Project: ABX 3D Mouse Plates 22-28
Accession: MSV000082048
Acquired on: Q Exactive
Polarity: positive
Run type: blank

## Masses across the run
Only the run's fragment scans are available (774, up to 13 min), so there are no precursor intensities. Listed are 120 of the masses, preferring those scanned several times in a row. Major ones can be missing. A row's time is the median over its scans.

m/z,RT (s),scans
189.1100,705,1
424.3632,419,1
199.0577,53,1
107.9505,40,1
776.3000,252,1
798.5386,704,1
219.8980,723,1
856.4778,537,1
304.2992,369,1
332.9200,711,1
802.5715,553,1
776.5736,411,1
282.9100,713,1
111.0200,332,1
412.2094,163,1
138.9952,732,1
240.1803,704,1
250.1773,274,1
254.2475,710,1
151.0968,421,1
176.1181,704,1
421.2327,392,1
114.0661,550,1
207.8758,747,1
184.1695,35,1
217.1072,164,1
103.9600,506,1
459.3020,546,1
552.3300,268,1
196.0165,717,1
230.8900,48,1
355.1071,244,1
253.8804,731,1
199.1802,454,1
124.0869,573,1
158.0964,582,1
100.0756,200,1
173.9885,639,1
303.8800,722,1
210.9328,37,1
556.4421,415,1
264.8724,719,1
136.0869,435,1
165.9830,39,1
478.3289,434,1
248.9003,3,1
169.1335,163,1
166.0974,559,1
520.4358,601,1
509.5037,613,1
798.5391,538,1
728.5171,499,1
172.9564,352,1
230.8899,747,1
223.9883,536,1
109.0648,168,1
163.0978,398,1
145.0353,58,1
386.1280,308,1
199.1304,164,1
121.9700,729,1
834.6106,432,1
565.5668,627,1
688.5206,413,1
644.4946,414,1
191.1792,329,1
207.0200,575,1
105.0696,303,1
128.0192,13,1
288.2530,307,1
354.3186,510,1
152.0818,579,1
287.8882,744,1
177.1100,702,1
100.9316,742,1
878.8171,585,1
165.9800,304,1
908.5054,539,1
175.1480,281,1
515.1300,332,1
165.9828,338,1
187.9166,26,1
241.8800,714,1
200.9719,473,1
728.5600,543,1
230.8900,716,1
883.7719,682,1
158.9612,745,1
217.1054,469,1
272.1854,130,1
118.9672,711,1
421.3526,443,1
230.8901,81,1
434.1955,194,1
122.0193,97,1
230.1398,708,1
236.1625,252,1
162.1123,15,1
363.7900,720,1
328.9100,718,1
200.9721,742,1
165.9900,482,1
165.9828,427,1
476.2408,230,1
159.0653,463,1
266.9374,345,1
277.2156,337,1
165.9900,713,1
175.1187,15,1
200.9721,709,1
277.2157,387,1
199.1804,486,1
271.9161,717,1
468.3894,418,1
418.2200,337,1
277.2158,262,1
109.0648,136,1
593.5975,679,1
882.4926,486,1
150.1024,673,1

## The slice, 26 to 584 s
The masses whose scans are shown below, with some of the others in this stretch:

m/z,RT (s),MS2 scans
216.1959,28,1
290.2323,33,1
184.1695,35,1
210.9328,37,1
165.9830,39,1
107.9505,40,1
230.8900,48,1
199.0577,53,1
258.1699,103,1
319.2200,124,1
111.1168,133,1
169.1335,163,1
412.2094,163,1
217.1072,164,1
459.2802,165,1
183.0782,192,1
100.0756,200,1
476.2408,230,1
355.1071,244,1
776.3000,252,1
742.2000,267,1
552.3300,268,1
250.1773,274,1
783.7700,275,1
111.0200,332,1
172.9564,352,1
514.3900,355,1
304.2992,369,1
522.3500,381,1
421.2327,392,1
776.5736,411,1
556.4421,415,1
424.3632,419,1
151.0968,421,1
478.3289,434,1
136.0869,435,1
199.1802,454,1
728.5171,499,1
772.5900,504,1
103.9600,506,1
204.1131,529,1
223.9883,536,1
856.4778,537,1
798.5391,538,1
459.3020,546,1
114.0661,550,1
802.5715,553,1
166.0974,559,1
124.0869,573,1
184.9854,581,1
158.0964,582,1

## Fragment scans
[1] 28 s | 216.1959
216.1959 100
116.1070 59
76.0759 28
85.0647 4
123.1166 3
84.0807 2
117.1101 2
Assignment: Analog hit: 4-Hydroxy-1-(2-hydroxyethyl)-2,2,6,6-tetramethylpiperidine | CC1(C)CC(O)CC(C)(C)N1CCO | [M+H]+ | delta +14.0157 | +CH2. Ion C12H26NO2+, neutral C12H25NO2. The link is tentative.
Peak assignments:
  216.1959 C12H26NO2+ precursor
  123.1166 C9H15+
  116.1070 C6H14NO+
  85.0647 C5H9O+
  84.0807 C5H10N+
  76.0759 C3H10NO+

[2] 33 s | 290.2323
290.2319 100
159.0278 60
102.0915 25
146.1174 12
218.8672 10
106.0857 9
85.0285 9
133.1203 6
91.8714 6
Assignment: Fragments with one fitting formula: 106.0857 C4H12NO2+, 102.0915 C5H12NO+, 85.0285 C4H5O2+. No formula scored well. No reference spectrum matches.

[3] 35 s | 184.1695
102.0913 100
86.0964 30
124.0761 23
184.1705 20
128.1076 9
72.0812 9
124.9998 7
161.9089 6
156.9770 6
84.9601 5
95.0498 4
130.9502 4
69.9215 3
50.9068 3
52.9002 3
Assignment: Ion formula probably C11H22NO+.
Peak assignments:
  184.1705 C11H22NO+ precursor
  128.1076 C7H14NO+ (C4H8 lost)
  102.0913 C5H12NO+ (C6H10 lost)
  86.0964 C5H12N+ (C6H10O lost)
  72.0812 C4H10N+

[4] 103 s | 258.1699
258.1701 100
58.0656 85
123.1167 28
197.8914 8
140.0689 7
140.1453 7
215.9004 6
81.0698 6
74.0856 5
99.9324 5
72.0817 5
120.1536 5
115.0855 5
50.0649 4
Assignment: Fragments with one fitting formula: 123.1167 C9H15+, 81.0698 C6H9+, 58.0656 C3H8N+. Ranked ion formulas (unconfirmed): C13H24NO4+ 0.48. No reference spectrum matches.

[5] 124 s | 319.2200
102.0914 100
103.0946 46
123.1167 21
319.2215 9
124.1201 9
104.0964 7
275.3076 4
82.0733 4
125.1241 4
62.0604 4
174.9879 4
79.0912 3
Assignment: Fragments with one fitting formula: 123.1167 C9H15+, 102.0914 C5H12NO+. No formula scored well. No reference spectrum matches.

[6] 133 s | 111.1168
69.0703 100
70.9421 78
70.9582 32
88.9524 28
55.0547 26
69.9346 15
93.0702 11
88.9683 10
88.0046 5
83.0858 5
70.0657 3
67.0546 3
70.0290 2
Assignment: Composition C8H15+; not identified further.

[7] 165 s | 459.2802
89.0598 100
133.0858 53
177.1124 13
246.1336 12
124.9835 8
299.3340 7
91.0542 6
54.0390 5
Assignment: Tentatively decaethylene glycol, OCCOCCOCCOCCOCCOCCOCCOCCOCCOCCO (C20H42O11, [M+H]+).
Candidates for C20H42O11 [M+H]+, with the chance of each:
  63% decaethylene glycol, OCCOCCOCCOCCOCCOCCOCCOCCOCCOCCO
  37% something else
Peak assignments:
  177.1124 C8H17O4+
  133.0858 C6H13O3+
  91.0542 C7H7+
  89.0598 C4H9O2+

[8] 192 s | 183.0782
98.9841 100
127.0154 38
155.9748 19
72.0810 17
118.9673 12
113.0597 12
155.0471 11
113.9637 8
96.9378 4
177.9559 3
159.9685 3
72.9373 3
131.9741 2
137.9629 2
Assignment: Tentatively Triethyl phosphate, CCOP(=O)(OCC)OCC (C6H15O4P, [M+H]+).
Candidates for C6H15O4P [M+H]+, with the chance of each:
  68% Triethyl phosphate, CCOP(=O)(OCC)OCC
  32% something else
Peak assignments:
  155.0471 C4H12O4P+ (C2H4 lost)
  127.0154 C2H8O4P+ (C4H8 lost)
  98.9841 H4O4P+ (C6H12 lost)

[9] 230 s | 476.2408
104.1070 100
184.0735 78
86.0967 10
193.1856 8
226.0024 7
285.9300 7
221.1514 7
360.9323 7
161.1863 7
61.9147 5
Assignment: Fragments with one fitting formula: 104.1070 C5H14NO+, 86.0967 C5H12N+. Ranked ion formulas (unconfirmed): C27H35NNaO5+ 0.09. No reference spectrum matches.

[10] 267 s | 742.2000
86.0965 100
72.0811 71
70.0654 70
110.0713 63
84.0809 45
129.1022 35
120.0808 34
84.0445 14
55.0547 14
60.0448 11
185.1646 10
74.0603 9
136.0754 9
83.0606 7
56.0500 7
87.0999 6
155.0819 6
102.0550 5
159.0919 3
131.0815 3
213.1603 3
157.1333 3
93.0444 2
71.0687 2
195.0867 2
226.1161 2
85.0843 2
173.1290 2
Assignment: Fragments with one fitting formula: 155.0819 C7H11N2O2+, 129.1022 C6H13N2O+, 120.0808 C8H10N+, 110.0713 C5H8N3+, 102.0550 C4H8NO2+, 86.0965 C5H12N+, 84.0809 C5H10N+, 84.0445 C4H6NO+, 83.0606 C4H7N2+, 74.0603 C3H8NO+, 72.0811 C4H10N+, 70.0654 C4H8N+, 60.0448 C2H6NO+, 56.0500 C3H6N+, 55.0547 C4H7+. No formula scored well. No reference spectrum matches.

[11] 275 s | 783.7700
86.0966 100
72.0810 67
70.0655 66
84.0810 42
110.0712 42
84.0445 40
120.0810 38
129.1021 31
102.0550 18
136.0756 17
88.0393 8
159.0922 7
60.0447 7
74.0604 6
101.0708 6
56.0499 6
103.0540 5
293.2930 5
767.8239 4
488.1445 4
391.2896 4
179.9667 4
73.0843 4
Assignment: Fragments with one fitting formula: 159.0922 C10H11N2+, 136.0756 C8H10NO+, 129.1021 C6H13N2O+, 120.0810 C8H10N+, 110.0712 C5H8N3+, 103.0540 C8H7+, 102.0550 C4H8NO2+, 101.0708 C4H9N2O+, 88.0393 C3H6NO2+, 86.0966 C5H12N+, 84.0810 C5H10N+, 84.0445 C4H6NO+, 74.0604 C3H8NO+, 72.0810 C4H10N+, 70.0655 C4H8N+, 60.0447 C2H6NO+, 56.0499 C3H6N+. No formula scored well. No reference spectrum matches.

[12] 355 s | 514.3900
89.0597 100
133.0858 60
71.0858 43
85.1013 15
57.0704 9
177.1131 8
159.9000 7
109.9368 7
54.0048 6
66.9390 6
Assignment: Fragments with one fitting formula: 133.0858 C6H13O3+, 89.0597 C4H9O2+, 85.1013 C6H13+, 71.0858 C5H11+, 57.0704 C4H9+. No formula scored well. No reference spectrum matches.

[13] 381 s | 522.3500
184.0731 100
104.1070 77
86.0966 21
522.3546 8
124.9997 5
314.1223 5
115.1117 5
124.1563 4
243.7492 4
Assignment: Fragments with one fitting formula: 104.1070 C5H14NO+, 86.0966 C5H12N+. No formula scored well. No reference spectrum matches.

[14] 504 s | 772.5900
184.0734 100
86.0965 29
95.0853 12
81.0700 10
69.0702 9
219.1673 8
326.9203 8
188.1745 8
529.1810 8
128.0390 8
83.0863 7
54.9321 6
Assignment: Fragments with one fitting formula: 95.0853 C7H11+, 86.0965 C5H12N+, 83.0863 C6H11+, 81.0700 C6H9+, 69.0702 C5H9+. No formula scored well. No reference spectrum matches.

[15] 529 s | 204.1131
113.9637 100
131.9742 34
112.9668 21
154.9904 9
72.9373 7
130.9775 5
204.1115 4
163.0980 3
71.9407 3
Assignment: Ion formula probably C11H14N3O+. This spectrum alone may not be enough to confirm it. Much of the strong signal is not assigned to this ion.

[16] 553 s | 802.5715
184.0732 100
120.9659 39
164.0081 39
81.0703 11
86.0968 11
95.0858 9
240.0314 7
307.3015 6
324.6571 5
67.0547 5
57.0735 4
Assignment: Ion formula probably C45H82NNaO7P+.
Peak assignments:
  164.0081 C2H8NNaO4P+
  95.0858 C7H11+
  86.0968 C5H12N+
  81.0703 C6H9+
  67.0547 C5H7+

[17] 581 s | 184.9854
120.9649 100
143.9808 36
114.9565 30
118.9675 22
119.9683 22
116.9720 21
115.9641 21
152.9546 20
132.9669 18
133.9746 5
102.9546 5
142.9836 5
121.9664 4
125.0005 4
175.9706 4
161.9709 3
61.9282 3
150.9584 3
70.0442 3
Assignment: Reads as inorganic or metal-containing ion.

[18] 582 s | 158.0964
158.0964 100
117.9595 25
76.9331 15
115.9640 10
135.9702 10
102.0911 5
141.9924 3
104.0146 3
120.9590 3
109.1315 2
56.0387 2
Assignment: Reads as inorganic or metal-containing ion.

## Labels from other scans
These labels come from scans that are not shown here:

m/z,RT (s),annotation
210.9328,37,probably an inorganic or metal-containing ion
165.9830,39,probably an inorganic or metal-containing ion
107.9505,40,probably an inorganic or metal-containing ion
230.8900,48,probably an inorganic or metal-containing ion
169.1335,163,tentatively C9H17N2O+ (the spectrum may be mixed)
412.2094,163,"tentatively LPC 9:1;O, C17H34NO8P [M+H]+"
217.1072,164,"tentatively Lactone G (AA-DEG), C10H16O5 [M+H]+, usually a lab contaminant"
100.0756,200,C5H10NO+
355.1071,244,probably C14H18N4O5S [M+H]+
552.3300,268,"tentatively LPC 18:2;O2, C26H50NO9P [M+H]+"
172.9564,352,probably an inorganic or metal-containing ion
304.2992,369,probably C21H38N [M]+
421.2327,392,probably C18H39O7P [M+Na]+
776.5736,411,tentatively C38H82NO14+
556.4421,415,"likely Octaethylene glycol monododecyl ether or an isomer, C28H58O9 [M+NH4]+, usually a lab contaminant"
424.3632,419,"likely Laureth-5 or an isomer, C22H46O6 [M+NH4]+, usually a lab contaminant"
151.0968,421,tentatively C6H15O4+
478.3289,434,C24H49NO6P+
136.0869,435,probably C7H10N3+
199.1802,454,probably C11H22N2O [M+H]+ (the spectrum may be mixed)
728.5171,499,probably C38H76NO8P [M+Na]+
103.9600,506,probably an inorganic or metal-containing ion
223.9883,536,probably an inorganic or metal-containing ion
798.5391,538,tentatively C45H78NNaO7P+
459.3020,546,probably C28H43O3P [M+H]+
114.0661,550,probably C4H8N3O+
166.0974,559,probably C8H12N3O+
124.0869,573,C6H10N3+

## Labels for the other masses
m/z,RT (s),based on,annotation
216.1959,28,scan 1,probably C12H25NO2 [M+H]+
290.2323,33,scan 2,not assigned
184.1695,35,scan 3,tentatively C11H22NO+
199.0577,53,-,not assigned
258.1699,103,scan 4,not assigned
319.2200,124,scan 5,not assigned
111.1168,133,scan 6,probably C8H15+
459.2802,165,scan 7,"tentatively decaethylene glycol, C20H42O11 [M+H]+, usually a lab contaminant"
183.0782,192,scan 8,"tentatively Triethyl phosphate, C6H15O4P [M+H]+, usually a lab contaminant"
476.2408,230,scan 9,not assigned
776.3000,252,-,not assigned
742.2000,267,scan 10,not assigned
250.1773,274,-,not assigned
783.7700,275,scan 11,not assigned
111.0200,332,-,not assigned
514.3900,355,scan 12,not assigned
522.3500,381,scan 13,not assigned
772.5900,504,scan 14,not assigned
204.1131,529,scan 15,tentatively C11H14N3O+ (the spectrum may be mixed)
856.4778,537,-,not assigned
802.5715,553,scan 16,tentatively C45H82NNaO7P+
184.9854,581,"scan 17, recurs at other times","probably an inorganic or metal-containing ion (perhaps background, or a peak's tail)"
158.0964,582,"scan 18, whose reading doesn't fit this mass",not assigned